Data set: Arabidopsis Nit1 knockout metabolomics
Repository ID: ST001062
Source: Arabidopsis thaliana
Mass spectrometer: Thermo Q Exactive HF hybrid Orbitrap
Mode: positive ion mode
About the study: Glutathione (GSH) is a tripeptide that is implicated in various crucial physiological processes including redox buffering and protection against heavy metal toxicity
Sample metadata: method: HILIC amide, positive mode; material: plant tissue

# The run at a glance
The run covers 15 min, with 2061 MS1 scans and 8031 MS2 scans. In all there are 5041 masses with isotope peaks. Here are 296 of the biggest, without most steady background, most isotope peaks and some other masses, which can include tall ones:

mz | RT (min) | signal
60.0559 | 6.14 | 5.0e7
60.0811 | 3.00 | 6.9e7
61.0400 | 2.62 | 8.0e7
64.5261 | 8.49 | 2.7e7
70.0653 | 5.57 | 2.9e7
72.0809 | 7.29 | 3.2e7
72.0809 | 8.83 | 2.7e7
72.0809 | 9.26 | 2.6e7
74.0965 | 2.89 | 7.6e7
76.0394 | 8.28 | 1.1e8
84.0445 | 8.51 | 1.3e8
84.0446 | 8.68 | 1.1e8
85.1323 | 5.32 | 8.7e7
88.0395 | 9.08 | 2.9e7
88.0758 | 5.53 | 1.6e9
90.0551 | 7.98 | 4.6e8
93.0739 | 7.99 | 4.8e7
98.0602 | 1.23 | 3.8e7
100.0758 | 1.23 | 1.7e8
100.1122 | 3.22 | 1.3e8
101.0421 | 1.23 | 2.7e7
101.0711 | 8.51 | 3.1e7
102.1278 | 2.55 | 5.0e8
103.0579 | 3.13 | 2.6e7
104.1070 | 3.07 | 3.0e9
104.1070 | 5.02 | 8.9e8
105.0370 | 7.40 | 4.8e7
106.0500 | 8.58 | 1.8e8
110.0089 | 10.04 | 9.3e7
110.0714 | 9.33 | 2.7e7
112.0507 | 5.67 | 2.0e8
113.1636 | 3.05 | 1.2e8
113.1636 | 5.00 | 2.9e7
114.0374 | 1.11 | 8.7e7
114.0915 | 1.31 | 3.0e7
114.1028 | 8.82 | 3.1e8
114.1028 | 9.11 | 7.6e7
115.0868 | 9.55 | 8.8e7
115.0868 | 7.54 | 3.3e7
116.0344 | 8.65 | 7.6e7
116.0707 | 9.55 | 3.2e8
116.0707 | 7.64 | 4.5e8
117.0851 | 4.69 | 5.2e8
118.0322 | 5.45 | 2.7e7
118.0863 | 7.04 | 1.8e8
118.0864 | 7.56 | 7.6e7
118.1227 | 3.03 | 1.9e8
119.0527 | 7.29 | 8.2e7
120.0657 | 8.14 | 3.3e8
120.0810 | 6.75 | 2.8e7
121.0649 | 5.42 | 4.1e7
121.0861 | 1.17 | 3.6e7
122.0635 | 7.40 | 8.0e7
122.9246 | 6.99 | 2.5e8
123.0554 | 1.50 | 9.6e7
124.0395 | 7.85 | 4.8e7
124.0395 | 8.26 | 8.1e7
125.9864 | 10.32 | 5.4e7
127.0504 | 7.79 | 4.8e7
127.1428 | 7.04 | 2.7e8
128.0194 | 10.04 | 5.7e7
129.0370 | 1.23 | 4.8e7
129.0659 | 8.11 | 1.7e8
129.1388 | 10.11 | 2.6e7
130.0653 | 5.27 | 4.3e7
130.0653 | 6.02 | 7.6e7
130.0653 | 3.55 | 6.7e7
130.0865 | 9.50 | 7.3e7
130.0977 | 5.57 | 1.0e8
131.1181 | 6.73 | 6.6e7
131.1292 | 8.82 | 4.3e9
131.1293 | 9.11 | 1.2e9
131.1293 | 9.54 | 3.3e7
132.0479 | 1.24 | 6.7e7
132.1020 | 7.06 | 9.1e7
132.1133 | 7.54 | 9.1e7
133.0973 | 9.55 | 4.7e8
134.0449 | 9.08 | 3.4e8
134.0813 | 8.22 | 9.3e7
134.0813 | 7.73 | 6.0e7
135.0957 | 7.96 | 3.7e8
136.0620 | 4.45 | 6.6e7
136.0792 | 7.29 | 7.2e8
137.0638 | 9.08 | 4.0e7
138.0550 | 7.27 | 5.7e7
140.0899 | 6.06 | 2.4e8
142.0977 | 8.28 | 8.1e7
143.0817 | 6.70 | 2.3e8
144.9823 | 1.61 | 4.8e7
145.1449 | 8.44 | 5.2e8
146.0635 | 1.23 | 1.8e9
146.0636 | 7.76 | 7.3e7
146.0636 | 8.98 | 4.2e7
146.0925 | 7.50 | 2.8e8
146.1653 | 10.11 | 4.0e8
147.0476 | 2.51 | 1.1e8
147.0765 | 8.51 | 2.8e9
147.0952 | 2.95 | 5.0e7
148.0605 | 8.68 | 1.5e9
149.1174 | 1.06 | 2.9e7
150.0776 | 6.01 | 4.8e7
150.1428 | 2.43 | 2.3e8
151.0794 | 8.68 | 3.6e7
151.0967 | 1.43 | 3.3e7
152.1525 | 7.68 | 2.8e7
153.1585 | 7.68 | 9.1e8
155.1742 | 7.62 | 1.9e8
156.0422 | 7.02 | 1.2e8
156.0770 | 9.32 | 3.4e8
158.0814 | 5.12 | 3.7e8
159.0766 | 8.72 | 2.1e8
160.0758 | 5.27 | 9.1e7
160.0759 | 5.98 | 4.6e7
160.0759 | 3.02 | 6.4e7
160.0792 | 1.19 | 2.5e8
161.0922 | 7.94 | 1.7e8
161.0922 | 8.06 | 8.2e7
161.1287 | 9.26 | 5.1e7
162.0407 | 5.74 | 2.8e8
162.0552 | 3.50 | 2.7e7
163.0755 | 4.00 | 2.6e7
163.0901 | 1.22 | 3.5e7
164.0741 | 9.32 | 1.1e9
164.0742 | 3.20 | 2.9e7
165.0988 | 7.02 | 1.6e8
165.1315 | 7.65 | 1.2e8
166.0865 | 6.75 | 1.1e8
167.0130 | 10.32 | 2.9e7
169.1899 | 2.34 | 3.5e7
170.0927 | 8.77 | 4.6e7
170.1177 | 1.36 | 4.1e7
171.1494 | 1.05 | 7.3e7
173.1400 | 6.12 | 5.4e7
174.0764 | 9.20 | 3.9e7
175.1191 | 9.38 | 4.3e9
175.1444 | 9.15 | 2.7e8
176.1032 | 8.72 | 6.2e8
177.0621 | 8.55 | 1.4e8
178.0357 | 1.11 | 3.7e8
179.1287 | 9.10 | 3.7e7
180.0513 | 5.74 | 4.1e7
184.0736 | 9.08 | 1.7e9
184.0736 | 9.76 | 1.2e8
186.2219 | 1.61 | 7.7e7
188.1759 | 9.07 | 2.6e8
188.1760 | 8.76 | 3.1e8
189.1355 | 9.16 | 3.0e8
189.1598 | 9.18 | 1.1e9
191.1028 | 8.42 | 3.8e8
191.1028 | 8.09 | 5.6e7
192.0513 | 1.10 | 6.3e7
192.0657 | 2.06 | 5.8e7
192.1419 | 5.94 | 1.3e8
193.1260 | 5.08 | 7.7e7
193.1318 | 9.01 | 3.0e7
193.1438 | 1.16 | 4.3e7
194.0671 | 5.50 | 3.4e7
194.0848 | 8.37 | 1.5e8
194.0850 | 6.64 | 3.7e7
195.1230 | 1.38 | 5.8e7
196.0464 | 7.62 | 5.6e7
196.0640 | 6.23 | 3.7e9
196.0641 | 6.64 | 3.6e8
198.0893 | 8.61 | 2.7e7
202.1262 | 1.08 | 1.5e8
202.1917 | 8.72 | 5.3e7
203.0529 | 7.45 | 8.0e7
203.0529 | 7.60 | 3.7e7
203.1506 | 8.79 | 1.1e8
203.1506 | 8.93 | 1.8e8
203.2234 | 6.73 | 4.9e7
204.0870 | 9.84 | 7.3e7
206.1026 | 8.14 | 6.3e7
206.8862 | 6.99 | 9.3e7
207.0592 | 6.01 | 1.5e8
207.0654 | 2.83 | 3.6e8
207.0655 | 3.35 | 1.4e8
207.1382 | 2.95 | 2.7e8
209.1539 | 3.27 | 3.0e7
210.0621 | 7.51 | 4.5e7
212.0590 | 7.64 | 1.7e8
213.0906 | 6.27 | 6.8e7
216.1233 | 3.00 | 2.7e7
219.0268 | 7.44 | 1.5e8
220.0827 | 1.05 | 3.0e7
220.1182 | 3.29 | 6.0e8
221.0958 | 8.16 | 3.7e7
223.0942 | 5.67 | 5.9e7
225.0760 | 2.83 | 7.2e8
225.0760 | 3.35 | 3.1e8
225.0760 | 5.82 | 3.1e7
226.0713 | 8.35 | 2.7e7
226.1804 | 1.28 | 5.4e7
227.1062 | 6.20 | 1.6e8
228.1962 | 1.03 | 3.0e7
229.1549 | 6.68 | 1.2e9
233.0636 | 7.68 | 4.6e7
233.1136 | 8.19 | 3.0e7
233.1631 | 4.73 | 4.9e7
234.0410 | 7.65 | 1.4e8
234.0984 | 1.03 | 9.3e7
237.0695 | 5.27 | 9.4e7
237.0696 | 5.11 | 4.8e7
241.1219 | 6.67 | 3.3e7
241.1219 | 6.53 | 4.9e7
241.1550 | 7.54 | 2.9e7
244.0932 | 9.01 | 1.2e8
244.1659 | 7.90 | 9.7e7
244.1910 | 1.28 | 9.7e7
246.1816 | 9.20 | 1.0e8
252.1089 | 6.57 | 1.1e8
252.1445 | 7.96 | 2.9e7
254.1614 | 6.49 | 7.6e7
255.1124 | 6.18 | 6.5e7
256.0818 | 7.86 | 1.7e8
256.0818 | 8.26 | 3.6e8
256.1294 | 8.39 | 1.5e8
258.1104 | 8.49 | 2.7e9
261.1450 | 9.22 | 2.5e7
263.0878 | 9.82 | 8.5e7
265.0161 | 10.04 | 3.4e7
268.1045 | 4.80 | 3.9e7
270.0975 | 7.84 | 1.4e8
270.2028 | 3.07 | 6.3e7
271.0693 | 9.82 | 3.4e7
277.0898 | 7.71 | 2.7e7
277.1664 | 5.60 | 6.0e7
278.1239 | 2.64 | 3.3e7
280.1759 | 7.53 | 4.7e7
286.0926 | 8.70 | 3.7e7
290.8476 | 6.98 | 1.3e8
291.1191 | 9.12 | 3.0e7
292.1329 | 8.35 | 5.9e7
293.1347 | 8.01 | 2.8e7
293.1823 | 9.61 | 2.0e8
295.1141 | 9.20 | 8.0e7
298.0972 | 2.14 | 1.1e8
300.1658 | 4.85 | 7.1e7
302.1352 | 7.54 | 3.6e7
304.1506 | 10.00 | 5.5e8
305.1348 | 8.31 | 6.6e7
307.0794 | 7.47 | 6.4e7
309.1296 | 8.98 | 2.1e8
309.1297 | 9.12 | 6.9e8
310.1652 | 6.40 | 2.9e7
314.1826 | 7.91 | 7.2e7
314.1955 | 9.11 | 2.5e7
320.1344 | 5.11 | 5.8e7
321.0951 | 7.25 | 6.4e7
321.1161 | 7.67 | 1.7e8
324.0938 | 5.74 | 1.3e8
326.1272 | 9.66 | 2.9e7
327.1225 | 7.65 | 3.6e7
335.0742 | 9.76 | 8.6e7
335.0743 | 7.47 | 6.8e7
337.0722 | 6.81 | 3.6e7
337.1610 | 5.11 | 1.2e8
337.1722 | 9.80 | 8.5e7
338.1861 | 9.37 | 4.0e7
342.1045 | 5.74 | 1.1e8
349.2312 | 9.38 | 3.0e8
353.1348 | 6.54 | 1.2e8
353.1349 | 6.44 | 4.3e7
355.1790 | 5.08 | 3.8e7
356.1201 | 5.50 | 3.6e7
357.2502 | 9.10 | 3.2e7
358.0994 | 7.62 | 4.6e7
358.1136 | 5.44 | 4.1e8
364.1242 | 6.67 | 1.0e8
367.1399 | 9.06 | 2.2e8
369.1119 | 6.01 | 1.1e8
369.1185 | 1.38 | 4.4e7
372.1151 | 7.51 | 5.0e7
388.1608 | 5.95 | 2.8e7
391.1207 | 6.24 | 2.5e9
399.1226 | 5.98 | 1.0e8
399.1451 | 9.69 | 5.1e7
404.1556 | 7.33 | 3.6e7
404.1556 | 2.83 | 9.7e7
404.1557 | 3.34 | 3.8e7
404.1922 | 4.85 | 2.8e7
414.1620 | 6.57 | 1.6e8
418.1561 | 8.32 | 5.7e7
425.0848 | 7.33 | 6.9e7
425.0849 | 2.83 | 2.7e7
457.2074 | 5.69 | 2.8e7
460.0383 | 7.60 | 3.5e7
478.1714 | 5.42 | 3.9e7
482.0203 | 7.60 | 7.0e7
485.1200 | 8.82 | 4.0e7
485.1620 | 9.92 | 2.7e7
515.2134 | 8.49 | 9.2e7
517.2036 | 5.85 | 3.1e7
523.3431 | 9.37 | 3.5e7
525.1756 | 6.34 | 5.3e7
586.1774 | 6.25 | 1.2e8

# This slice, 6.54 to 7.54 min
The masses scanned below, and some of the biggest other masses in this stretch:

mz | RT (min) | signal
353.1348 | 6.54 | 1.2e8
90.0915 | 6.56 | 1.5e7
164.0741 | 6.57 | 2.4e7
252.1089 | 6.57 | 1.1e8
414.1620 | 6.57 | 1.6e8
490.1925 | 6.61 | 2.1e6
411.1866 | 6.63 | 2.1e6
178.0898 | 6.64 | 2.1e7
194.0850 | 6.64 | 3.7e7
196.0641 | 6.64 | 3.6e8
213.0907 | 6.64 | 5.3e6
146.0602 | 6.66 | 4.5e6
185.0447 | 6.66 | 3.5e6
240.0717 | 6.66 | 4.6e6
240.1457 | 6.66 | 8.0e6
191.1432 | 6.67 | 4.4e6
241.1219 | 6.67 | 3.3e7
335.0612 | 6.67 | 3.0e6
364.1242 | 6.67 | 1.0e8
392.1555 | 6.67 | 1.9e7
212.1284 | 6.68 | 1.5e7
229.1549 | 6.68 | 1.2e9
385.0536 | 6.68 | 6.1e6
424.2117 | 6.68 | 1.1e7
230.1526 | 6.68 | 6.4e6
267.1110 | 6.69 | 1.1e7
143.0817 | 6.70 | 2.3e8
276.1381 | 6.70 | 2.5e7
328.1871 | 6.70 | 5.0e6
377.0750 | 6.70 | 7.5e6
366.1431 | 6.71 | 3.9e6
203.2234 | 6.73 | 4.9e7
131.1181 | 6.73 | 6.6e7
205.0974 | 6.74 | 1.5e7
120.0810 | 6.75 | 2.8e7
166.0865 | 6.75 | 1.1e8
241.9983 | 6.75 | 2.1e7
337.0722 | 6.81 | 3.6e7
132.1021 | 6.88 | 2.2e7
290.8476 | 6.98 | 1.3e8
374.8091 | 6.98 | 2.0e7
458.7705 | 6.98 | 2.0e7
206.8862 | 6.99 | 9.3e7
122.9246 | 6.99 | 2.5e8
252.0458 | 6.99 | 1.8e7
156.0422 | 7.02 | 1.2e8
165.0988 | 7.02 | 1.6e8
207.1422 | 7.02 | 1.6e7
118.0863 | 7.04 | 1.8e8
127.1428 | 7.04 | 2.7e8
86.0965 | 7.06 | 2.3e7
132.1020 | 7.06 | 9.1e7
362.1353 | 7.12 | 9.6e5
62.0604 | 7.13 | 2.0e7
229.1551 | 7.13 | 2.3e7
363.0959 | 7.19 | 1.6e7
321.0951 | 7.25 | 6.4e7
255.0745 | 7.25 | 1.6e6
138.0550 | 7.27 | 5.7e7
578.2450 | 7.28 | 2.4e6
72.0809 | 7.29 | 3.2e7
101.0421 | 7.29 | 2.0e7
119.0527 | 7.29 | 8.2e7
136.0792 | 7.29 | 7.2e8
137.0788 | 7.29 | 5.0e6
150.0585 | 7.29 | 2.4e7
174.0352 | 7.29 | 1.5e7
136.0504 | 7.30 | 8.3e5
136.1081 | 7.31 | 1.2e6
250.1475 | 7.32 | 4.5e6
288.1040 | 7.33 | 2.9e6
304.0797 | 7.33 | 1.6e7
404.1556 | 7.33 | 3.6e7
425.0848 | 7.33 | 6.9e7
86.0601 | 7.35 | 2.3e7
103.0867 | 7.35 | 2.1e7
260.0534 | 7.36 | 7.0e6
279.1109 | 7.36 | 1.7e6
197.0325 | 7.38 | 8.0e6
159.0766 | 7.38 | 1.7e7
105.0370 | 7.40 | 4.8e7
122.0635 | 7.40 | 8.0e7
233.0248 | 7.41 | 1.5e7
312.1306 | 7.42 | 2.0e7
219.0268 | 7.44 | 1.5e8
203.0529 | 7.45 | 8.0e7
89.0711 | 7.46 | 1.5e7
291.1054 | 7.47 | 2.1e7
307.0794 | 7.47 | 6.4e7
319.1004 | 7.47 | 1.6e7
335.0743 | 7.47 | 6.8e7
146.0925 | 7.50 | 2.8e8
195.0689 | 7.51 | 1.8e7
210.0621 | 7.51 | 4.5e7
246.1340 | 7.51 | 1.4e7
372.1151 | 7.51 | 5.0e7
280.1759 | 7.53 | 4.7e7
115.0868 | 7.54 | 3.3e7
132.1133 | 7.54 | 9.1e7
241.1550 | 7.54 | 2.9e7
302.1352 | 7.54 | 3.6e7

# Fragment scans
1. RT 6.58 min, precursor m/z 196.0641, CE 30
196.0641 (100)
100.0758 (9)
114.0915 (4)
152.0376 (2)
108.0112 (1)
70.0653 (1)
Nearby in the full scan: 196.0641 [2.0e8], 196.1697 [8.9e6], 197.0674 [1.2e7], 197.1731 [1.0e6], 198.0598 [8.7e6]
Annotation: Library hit: MES; C6H13NO4S; [M+H]+; C1CN(CCS(=O)(=O)O)CCO1.
Peak formulas, by exact mass: 70.0653 C4H8N+; 100.0758 C5H10NO+ methylene-morpholinium; 108.0112 C2H6NO2S+; 114.0915 C6H12NO+; 152.0376 C4H10NO3S+; 196.0641 precursor

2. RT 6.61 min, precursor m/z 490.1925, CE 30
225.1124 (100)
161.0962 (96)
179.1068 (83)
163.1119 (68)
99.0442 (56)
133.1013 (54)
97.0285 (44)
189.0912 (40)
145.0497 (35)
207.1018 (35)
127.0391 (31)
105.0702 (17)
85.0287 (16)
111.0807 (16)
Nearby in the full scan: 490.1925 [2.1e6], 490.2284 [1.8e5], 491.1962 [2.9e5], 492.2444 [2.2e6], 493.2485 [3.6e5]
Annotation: Ion C21H32NO12+, likely [M+NH4]+ of C21H28O12; structure open.
Peak formulas, by exact mass: 85.0287 C4H5O2+; 97.0285 C5H5O2+; 99.0442 C5H7O2+; 105.0702 C8H9+; 111.0807 C7H11O+; 127.0391 C6H7O3+; 133.1013 C10H13+; 145.0497 C6H9O4+; 161.0962 C11H13O+; 163.1119 C11H15O+; 179.1068 C11H15O2+; 189.0912 C12H13O2+; 207.1018 C12H15O3+; 225.1124 C12H17O4+

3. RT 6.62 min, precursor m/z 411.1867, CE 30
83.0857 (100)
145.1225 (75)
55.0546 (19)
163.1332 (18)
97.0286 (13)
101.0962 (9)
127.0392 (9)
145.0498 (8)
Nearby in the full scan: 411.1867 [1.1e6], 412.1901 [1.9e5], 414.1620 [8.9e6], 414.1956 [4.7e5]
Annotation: Ion C17H31O11+, likely [M+H]+ of C17H30O11; structure open.
Peak formulas, by exact mass: 55.0546 C4H7+; 83.0857 C6H11+; 97.0286 C5H5O2+; 101.0962 C6H13O+; 127.0392 C6H7O3+; 145.0498 C6H9O4+; 145.1225 C8H17O2+; 163.1332 C8H19O3+

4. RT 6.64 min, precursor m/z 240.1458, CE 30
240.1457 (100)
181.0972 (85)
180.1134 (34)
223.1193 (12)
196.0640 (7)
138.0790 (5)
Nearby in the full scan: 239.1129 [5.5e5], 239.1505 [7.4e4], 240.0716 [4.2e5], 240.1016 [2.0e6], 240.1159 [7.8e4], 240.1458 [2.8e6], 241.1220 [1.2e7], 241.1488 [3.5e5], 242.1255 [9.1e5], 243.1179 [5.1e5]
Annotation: Ion C10H18N5O2+, likely [M+H]+ of C10H17N5O2; structure open.
Peak formulas, by exact mass: 180.1134 C9H14N3O+; 181.0972 C9H13N2O2+; 223.1193 C10H15N4O2+; 240.1457 precursor

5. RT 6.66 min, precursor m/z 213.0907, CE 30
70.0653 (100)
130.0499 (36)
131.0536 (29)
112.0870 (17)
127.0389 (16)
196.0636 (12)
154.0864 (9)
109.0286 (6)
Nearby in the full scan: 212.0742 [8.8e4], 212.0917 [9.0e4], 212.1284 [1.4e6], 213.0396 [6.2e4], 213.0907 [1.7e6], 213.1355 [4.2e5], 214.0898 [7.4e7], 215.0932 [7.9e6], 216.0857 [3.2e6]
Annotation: Comes out with scan 1, and together they fit one molecule, C6H13NO4S, as [M+H]+ there and [M+NH4]+ here. That would make the ion C6H17N2O4S+.
Ranked candidates for C6H13NO4S [M+NH4]+: MES, O=S(=O)(O)CCN1CCOCC1 0.11; none of these 0.89
Peak formulas, by exact mass: 70.0653 C4H8N+; 109.0286 C6H5O2+; 130.0499 C5H8NO3+; 196.0636 C6H14NO4S+

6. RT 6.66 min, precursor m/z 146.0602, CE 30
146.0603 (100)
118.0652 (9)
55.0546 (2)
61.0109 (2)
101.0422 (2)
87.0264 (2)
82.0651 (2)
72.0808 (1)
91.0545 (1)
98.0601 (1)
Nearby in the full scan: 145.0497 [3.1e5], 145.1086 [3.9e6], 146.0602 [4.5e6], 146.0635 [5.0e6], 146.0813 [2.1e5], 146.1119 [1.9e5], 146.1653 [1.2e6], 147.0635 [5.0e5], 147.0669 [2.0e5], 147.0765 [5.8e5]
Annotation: Ion formula C9H8NO+; adduct and structure open. The spectrum may be mixed.

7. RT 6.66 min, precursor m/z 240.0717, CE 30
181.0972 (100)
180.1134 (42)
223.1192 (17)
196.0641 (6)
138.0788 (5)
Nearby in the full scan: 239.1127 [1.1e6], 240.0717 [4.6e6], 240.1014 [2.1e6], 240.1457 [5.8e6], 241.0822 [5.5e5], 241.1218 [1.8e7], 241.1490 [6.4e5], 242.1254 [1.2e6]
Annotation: Ion formula C7H14NO8+; adduct and structure open. A better scan would help confirm this. Much of the strong signal is not assigned to this ion. The spectrum may be mixed.

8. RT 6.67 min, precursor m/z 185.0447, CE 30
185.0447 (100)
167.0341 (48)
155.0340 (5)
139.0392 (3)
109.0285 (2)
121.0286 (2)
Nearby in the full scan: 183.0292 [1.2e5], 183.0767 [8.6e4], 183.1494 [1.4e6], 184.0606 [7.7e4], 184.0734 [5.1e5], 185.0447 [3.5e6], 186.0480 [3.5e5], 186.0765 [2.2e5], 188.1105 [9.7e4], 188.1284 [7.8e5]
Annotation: Ion C8H9O5+, likely [M+H]+ of C8H8O5; structure open.
Peak formulas, by exact mass: 109.0285 C6H5O2+; 121.0286 C7H5O2+; 139.0392 C7H7O3+; 155.0340 C7H7O4+; 167.0341 C8H7O4+; 185.0447 precursor

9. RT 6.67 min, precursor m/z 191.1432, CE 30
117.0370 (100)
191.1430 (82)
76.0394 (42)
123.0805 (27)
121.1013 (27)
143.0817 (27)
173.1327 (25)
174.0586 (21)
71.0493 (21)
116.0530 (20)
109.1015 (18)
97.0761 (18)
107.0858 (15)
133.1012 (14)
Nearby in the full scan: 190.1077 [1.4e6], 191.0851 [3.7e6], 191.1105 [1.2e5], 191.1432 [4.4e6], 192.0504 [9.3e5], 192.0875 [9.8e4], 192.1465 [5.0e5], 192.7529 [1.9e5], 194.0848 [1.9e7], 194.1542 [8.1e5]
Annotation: Ion formula C13H19O+; adduct and structure open.

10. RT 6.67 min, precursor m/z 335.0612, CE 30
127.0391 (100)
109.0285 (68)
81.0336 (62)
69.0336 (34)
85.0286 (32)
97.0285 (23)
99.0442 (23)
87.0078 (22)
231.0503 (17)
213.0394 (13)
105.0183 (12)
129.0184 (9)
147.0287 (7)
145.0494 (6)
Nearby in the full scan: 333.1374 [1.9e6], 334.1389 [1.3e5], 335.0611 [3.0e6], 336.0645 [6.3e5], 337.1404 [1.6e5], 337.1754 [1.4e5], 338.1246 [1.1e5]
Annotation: Ion formula probably C12H15O11+.
Peak formulas, by exact mass: 69.0336 C4H5O+; 81.0336 C5H5O+; 85.0286 C4H5O2+; 87.0078 C3H3O3+; 97.0285 C5H5O2+; 99.0442 C5H7O2+; 105.0183 C3H5O4+; 109.0285 C6H5O2+; 127.0391 C6H7O3+; 129.0184 C5H5O4+; 145.0494 C6H9O4+; 147.0287 C5H7O5+; 213.0394 C9H9O6+; 231.0503 C9H11O7+

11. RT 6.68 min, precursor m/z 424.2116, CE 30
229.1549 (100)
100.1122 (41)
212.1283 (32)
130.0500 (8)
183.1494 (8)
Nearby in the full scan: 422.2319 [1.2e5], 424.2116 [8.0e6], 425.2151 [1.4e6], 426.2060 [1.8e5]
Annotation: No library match. Formula candidates: C17H34N3O7S+, score 0.32. Small ions: 130.0500 C5H8NO3+, 100.1122 C6H14N+.

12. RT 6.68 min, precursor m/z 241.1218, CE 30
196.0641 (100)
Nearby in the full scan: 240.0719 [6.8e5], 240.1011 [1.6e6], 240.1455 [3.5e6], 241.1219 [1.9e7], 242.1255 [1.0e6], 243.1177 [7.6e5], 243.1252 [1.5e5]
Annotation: Ion formula C8H21N2O4S+; adduct and structure open. A better scan would help confirm this.
Peak formulas, by exact mass: 196.0641 C6H14NO4S+

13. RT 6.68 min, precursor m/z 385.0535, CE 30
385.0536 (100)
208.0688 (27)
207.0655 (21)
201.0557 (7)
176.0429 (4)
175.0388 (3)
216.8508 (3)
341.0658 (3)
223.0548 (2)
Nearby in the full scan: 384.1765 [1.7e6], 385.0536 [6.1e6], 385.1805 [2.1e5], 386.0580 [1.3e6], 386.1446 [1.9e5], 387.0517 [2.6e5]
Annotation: Ion formula C14H18KO10+; adduct and structure open. This ion alone may not settle the call.

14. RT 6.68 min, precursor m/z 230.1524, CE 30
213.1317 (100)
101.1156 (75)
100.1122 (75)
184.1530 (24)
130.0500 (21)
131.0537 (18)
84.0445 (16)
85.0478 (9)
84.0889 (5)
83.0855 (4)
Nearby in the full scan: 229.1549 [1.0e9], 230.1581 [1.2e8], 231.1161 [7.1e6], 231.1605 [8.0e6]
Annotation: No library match. Formula: undetermined. Small ions: 100.1122 C6H14N+, 84.0445 C4H6NO+. Often a marker: 84.0445 (glutamate or glutamine fragment); isomers are possible. The spectrum may be mixed.

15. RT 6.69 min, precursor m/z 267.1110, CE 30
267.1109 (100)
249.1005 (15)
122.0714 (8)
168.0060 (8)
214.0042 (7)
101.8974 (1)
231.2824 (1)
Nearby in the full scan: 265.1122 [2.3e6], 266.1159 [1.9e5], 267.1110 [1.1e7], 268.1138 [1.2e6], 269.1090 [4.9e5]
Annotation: Ion C11H20KN2O3+, likely [M+K]+ of C11H20N2O3; structure open. This ion alone may not settle the call.
Peak formulas, by exact mass: 168.0060 C5H7KNO3+; 249.1005 C11H18KN2O2+; 267.1109 precursor

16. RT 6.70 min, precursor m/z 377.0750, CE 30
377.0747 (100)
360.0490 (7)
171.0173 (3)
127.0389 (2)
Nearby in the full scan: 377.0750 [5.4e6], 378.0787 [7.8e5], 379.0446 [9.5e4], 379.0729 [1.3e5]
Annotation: Ion C15H18KN2O7+, likely [M+K]+ of C15H18N2O7; structure open. This ion alone may not settle the call.
Peak formulas, by exact mass: 127.0389 C6H7O3+; 171.0173 C4H8KN2O3+; 360.0490 C15H15KNO7+; 377.0747 precursor

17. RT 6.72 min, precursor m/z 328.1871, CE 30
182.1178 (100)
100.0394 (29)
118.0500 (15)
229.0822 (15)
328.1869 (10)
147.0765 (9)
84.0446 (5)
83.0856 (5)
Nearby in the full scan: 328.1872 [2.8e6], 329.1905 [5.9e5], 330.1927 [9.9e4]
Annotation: Ion C15H26N3O5+, likely [M+H]+ of C15H25N3O5; structure open. Likely class: Carboxylic acids and derivatives.
Ranked candidates for C15H25N3O5 [M+H]+: NC(=O)CCC(NC(=O)CCC(=O)NC1CCCCC1)C(=O)O (in silico) 0.22; none of these 0.78
Peak formulas, by exact mass: 83.0856 C6H11+; 84.0446 C4H6NO+; 100.0394 C4H6NO2+; 118.0500 C4H8NO3+; 147.0765 C5H11N2O3+; 182.1178 C10H16NO2+; 229.0822 C9H13N2O5+; 328.1869 precursor

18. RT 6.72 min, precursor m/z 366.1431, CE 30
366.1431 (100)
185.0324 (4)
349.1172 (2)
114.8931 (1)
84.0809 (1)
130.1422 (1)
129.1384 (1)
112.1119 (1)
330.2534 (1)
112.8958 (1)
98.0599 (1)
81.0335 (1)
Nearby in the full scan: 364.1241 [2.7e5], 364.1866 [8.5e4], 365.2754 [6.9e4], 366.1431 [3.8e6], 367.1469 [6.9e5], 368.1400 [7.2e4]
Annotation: Elutes with scan 17, and together they fit one molecule, C15H25N3O5, as [M+H]+ there and [M+K]+ here. So this ion is probably C15H25KN3O5+.
Peak formulas, by exact mass: 81.0335 C5H5O+; 84.0809 C5H10N+; 98.0599 C5H8NO+; 112.1119 C7H14N+; 129.1384 C7H17N2+; 185.0324 C5H10KN2O3+; 349.1172 C15H22KN2O5+; 366.1431 precursor

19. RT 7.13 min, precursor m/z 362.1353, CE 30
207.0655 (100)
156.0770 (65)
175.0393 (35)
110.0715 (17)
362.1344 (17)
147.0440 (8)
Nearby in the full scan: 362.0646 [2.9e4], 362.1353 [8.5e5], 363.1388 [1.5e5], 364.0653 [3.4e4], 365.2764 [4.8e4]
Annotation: Ion C17H20N3O6+, likely [M+H]+ of C17H19N3O6; structure open.
Ranked candidates for C17H19N3O6 [M+H]+: COc1cc(C=CC(=O)NC(Cc2cnc[nH]2)C(=O)O)cc(OC)c1O (in silico) 0.17; none of these 0.83
Peak formulas, by exact mass: 110.0715 C5H8N3+; 147.0440 C9H7O2+; 156.0770 C6H10N3O2+; 175.0393 C10H7O3+; 207.0655 C11H11O4+; 362.1344 precursor

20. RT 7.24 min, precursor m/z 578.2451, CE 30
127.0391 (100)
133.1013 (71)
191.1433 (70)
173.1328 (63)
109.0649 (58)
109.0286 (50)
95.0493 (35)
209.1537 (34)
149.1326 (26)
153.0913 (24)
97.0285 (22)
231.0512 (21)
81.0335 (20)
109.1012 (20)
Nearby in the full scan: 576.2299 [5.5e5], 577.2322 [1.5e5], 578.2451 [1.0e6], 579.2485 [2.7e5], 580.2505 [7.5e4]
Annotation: Ion C25H40NO14+, likely [M+NH4]+ of C25H36O14; structure open.
Ranked candidates for C25H36O14 [M+NH4]+: CC(CCC1C(CO)=CC(=O)CC1(C)C)OC1OC(COC(=O)CC(=O)O)C(O)C(OC(=O)CC(=O)O)C1O (in silico) 0.11; none of these 0.89
Peak formulas, by exact mass: 81.0335 C5H5O+; 95.0493 C6H7O+; 97.0285 C5H5O2+; 109.0286 C6H5O2+; 109.0649 C7H9O+; 109.1012 C8H13+; 127.0391 C6H7O3+; 133.1013 C10H13+; 149.1326 C11H17+; 153.0913 C9H13O2+; 173.1328 C13H17+; 191.1433 C13H19O+; 209.1537 C13H21O2+; 231.0512 C9H11O7+

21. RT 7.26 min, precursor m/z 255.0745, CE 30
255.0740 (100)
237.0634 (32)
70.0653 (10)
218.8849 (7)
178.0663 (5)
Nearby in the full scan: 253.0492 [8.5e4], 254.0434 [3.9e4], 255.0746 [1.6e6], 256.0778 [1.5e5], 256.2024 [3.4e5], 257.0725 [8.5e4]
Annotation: Ion C9H16KN2O4+, likely [M+K]+ of C9H16N2O4; structure open. This ion alone may not settle the call.
Peak formulas, by exact mass: 70.0653 C4H8N+; 237.0634 C9H14KN2O3+; 255.0740 precursor

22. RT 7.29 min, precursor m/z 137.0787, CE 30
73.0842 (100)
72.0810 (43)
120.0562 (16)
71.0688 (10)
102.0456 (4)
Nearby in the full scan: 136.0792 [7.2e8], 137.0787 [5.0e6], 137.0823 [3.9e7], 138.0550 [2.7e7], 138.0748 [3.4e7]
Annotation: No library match. Formula: undetermined. Small ions: 72.0810 C4H10N+. The spectrum may be mixed.

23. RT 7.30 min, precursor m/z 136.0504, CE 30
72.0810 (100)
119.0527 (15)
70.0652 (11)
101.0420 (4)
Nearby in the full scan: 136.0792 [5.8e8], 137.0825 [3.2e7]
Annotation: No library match. Formula: undetermined. Small ions: 72.0810 C4H10N+, 70.0652 C4H8N+. The spectrum may be mixed.

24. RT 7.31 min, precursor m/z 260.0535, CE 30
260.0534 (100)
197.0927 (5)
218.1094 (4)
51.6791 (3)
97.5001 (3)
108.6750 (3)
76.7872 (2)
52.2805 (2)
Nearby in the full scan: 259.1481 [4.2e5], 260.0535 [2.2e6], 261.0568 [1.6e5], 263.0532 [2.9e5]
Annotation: Ion formula probably C6H15NO8P+. A better scan would help confirm this.

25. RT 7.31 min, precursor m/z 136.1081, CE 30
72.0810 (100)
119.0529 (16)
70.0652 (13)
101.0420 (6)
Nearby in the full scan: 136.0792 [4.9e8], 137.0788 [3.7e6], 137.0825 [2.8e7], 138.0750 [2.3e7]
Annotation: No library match. Formula candidates: C4H14N3O2+, score 0.38. Small ions: 72.0810 C4H10N+, 70.0652 C4H8N+. The spectrum may be mixed.

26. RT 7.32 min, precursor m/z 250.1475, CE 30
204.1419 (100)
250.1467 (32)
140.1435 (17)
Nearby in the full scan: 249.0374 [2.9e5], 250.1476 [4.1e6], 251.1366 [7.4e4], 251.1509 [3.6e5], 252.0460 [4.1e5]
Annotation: [M+H]+ of C11H23NO3S; best candidate, uncertain: (9-amino-9-carboxynonyl)-methyl-oxidosulfanium, C[S+]([O-])CCCCCCCCC(N)C(=O)O.
Ranked candidates for C11H23NO3S [M+H]+: (9-amino-9-carboxynonyl)-methyl-oxidosulfanium, C[S+]([O-])CCCCCCCCC(N)C(=O)O 0.51; N-hydroxyhexahomomethionine, CSCCCCCCCCC(NO)C(=O)O 0.03; none of these 0.46
Peak formulas, by exact mass: 140.1435 C9H18N+; 204.1419 C10H22NOS+; 250.1467 precursor

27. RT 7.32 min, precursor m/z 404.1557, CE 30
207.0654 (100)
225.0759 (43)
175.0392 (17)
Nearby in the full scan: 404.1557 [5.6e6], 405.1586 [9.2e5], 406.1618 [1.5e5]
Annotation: [M+NH4]+ of C17H22O10; a weak lead is Sinapic acid O-glucoside, COc1cc(C=CC(=O)O)cc(OC)c1OC1OC(CO)C(O)C(O)C1O or something close to it. Likely class: Organooxygen compounds.
Ranked candidates for C17H22O10 [M+NH4]+: Sinapic acid O-glucoside, COc1cc(C=CC(=O)O)cc(OC)c1OC1OC(CO)C(O)C(O)C1O 0.26; Sinapoylhexoside, COc1cc(C=CC(=O)OC2OC(CO)C(O)C(O)C2O)cc(OC)c1O 0.26; none of these 0.48
Peak formulas, by exact mass: 175.0392 C10H7O3+; 207.0654 C11H11O4+; 225.0759 C11H13O5+

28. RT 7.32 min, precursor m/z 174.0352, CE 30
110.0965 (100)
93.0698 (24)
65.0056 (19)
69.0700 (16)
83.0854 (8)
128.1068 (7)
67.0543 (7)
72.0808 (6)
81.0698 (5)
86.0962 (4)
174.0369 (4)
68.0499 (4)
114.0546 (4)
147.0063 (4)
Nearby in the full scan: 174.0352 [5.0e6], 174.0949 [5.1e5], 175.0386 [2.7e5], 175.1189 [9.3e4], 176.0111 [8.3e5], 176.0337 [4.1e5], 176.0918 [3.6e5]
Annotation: Ion formula C5H13KNOS+; adduct and structure open. This ion alone may not settle the call.

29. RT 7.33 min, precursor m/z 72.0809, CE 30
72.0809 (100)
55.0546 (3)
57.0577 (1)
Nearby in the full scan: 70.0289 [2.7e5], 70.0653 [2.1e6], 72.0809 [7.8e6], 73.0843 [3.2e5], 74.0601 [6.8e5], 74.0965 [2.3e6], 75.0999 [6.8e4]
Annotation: Ion formula C4H10N+; adduct and structure open.
Peak formulas, by exact mass: 55.0546 C4H7+; 72.0809 precursor

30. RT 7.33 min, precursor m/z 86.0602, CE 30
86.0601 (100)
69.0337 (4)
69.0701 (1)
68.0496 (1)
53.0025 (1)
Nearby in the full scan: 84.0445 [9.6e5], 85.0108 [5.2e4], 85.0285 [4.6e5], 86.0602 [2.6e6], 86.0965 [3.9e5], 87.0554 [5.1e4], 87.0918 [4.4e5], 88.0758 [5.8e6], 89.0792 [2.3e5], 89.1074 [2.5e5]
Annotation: [M+H]+ of C4H7NO; a weak lead is 2-Pyrrolidinone, OC1=NCCC1 or something close to it.
Ranked candidates: 2-Pyrrolidinone, OC1=NCCC1 as [M+H]+ 0.36; gamma-Aminobutyric acid, NCCCC(=O)O as [M+H-H2O]+ 0.05; none of these 0.59
Peak formulas, by exact mass: 68.0496 C4H6N+; 69.0337 C4H5O+; 86.0601 precursor

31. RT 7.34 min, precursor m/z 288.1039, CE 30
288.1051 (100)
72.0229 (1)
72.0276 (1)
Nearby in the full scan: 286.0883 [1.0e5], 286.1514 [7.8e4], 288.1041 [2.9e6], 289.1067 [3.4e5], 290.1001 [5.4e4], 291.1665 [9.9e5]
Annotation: Appears at about the same time as scan 26, and together they fit one molecule, C11H23NO3S, as [M+H]+ there and [M+K]+ here. The ion is then C11H23KNO3S+.

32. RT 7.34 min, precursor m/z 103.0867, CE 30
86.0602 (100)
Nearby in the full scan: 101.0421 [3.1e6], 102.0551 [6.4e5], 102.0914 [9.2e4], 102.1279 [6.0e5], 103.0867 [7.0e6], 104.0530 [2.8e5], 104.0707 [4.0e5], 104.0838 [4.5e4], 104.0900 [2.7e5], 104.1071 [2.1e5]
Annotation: [M+H]+ of C4H10N2O, probably Gabamide, NCCCC(N)=O. Likely class: Carboxylic acids and derivatives.
Ranked candidates for C4H10N2O [M+H]+: Gabamide, NCCCC(N)=O 0.79; none of these 0.21
Peak formulas, by exact mass: 86.0602 C4H8NO+

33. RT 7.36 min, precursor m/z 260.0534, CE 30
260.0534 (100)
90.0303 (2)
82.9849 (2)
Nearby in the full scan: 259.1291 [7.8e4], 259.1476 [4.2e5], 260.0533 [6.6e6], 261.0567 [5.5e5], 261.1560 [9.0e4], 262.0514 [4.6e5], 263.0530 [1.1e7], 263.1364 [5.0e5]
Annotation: Ion formula probably C6H15NO8P+. A better scan would help confirm this.

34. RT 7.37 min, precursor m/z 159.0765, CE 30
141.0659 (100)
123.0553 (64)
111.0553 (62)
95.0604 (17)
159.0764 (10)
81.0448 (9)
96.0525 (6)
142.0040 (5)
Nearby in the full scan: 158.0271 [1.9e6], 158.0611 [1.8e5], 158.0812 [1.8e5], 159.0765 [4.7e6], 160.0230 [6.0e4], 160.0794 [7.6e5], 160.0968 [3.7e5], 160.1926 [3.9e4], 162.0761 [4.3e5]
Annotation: [M+H]+ of C6H10N2O3, probably 1-(1H-imidazol-4-yl)propane-1,2,3-triol, OCC(O)C(O)c1c[nH]cn1.
Ranked candidates for C6H10N2O3 [M+H]+: 1-(1H-imidazol-4-yl)propane-1,2,3-triol, OCC(O)C(O)c1c[nH]cn1 0.75; none of these 0.25
Peak formulas, by exact mass: 81.0448 C4H5N2+; 95.0604 C5H7N2+; 111.0553 C5H7N2O+; 123.0553 C6H7N2O+; 141.0659 C6H9N2O2+; 159.0764 precursor

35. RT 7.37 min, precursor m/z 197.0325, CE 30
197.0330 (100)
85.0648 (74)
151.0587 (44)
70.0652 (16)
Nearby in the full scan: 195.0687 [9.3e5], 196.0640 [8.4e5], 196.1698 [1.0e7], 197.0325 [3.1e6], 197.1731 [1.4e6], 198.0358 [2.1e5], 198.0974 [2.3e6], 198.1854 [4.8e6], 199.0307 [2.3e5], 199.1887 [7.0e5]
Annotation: Appears at about the same time as scan 34, and the two masses fit one molecule, C6H10N2O3, as [M+H]+ there and [M+K]+ here. [M+K]+ of C6H10N2O3, probably 1-(1H-imidazol-4-yl)propane-1,2,3-triol, OCC(O)C(O)c1c[nH]cn1. Likely class: Azoles. This ion alone may not settle the call.
Peak formulas, by exact mass: 70.0652 C4H8N+; 85.0648 C5H9O+; 197.0330 precursor

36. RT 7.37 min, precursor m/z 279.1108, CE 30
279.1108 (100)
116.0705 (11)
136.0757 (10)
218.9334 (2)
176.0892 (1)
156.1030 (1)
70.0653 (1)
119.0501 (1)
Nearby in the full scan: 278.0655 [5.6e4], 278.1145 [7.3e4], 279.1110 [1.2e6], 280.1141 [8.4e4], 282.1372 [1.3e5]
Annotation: Ion formula C12H20KN2O3+; adduct and structure open. This ion alone may not settle the call.
Peak formulas, by exact mass: 70.0653 C4H8N+; 116.0705 C5H10NO2+; 119.0501 C8H7O+; 136.0757 C8H10NO+; 156.1030 C8H14NO2+; 279.1108 precursor

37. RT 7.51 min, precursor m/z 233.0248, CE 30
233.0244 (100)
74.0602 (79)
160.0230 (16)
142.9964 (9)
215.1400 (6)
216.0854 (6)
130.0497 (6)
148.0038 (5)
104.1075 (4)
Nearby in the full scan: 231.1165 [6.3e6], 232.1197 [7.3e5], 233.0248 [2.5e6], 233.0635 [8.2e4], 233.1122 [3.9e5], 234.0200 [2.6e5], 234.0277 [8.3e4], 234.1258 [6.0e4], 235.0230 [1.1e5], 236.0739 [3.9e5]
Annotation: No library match. Formula: undetermined. Small ions: 74.0602 C3H8NO+.

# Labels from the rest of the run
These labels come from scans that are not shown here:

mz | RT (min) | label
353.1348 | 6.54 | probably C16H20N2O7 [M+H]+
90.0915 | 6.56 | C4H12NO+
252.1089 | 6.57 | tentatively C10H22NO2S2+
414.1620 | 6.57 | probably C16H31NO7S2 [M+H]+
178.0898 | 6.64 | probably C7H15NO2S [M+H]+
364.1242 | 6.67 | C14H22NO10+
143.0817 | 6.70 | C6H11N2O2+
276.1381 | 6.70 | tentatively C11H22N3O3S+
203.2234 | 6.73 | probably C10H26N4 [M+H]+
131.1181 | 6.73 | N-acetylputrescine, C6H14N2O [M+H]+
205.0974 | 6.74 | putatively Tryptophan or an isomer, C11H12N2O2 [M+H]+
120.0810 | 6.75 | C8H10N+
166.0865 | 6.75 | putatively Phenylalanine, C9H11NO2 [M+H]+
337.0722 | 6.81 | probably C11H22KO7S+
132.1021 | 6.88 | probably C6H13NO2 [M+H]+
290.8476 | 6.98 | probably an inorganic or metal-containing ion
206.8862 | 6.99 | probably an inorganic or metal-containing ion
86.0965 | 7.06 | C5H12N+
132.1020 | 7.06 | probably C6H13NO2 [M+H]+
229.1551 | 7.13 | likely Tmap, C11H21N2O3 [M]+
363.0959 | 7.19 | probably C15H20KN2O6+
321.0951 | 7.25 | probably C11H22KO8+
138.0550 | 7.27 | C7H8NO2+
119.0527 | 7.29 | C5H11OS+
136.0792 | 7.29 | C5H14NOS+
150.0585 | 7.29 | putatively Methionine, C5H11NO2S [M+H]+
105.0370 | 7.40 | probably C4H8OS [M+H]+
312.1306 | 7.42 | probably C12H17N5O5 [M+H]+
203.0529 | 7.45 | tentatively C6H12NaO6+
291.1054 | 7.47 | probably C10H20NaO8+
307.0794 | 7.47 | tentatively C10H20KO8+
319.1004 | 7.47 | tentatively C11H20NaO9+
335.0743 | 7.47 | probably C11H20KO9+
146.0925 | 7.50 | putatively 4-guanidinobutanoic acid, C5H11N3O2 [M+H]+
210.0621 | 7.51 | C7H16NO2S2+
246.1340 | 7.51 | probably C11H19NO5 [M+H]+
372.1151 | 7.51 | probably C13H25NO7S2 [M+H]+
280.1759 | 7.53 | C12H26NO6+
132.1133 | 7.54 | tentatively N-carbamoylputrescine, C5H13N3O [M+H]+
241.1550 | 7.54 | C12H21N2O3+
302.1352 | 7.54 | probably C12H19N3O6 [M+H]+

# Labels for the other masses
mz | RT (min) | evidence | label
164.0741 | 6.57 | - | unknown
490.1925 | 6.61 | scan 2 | probably C21H28O12 [M+NH4]+
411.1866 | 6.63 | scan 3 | probably C17H30O11 [M+H]+
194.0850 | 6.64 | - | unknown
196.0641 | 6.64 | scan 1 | putatively MES, C6H13NO4S [M+H]+, usually a lab contaminant
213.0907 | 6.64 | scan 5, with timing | probably [M+NH4]+ of the molecule that gives 196.0641 (putatively MES), usually a lab contaminant
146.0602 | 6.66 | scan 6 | probably C9H8NO+ (the spectrum may be mixed)
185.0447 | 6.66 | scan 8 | probably C8H8O5 [M+H]+
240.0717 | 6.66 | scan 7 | probably C7H14NO8+ (the spectrum may be mixed)
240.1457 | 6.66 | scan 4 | probably C10H17N5O2 [M+H]+
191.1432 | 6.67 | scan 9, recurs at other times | probably C13H19O+ (perhaps background, or a peak's tail)
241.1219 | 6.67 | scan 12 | probably C8H21N2O4S+
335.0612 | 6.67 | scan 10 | tentatively C12H15O11+
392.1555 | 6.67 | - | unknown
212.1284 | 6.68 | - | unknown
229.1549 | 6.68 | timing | probably [M+H]+ of the molecule that gives 267.1110 (C11H20N2O3)
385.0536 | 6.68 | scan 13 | probably C14H18KO10+
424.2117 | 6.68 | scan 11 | unknown
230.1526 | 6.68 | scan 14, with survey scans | probably an isotope peak of 229.1549
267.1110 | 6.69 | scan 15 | probably C11H20N2O3 [M+K]+
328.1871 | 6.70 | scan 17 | probably C15H25N3O5 [M+H]+
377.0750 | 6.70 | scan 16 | probably C15H18N2O7 [M+K]+
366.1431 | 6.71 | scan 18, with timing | probably [M+K]+ of the molecule that gives 328.1871 (C15H25N3O5)
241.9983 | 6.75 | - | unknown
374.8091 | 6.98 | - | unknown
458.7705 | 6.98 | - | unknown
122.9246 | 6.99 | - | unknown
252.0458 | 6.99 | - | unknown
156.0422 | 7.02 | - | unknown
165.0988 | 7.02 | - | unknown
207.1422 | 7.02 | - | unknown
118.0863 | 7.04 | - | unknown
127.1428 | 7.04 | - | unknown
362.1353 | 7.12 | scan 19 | probably C17H19N3O6 [M+H]+
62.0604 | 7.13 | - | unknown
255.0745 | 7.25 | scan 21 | probably C9H16N2O4 [M+K]+
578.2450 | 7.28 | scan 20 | probably C25H36O14 [M+NH4]+
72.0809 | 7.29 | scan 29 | C4H10N+
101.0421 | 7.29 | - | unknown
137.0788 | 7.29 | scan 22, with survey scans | probably an isotope peak of 136.0792
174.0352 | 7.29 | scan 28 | probably C5H13KNOS+
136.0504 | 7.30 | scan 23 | unknown
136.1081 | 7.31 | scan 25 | unknown
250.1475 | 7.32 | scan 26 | tentatively (9-amino-9-carboxynonyl)-methyl-oxidosulfanium, C11H23NO3S [M+H]+
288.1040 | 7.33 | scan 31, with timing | probably [M+K]+ of the molecule that gives 250.1475 (C11H23NO3S)
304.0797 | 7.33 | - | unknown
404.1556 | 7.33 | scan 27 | tentatively Sinapic acid O-glucoside or an isomer, C17H22O10 [M+NH4]+
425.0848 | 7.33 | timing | probably [M+K]+ of the molecule that gives 404.1556 (tentatively Sinapic acid O-glucoside or an isomer)
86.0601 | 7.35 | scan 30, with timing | tentatively 2-Pyrrolidinone or an isomer, C4H7NO [M+H]+, though it may just be [M+H-NH3]+ of the molecule that gives 103.0867 (likely Gabamide)
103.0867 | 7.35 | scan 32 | likely Gabamide, C4H10N2O [M+H]+
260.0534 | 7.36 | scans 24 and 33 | tentatively C6H15NO8P+
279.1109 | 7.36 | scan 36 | probably C12H20KN2O3+
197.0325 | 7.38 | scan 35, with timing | probably [M+K]+ of the molecule that gives 159.0766 (likely 1-(1H-imidazol-4-yl)propane-1,2,3-triol)
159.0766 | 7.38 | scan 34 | likely 1-(1H-imidazol-4-yl)propane-1,2,3-triol, C6H10N2O3 [M+H]+
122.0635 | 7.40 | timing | probably [M+NH4]+ of the molecule that gives 105.0370 (C4H8OS)
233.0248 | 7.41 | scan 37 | unknown
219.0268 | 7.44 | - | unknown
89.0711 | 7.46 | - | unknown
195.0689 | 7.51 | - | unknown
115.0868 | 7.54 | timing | probably [M+H-NH3]+ of the molecule that gives 132.1133 (tentatively N-carbamoylputrescine)

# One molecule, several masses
- At 6.64 min, 2 masses probably come from one molecule, putatively MES (C6H13NO4S), usually a lab contaminant: 196.0641 [M+H]+ and 213.0907 [M+NH4]+.
- At 6.69 min, 2 masses probably come from one molecule, C11H20N2O3: 267.1110 [M+K]+ and 229.1549 [M+H]+.
- At 6.70 min, 2 masses probably come from one molecule, C15H25N3O5: 328.1871 [M+H]+ and 366.1431 [M+K]+.
- At 7.32 min, 2 masses probably come from one molecule, tentatively (9-amino-9-carboxynonyl)-methyl-oxidosulfanium (C11H23NO3S): 250.1475 [M+H]+ and 288.1040 [M+K]+.
- At 7.33 min, 2 masses probably come from one molecule, tentatively Sinapic acid O-glucoside or an isomer (C17H22O10): 404.1556 [M+NH4]+ and 425.0848 [M+K]+.
- At 7.38 min, 2 masses probably come from one molecule, likely 1-(1H-imidazol-4-yl)propane-1,2,3-triol (C6H10N2O3): 159.0766 [M+H]+ and 197.0325 [M+K]+.
- At 7.40 min, 2 masses probably come from one molecule, C4H8OS: 105.0370 [M+H]+ and 122.0635 [M+NH4]+.
- At 7.54 min, 2 masses probably come from one molecule, tentatively N-carbamoylputrescine (C5H13N3O): 132.1133 [M+H]+ and 115.0868 [M+H-NH3]+.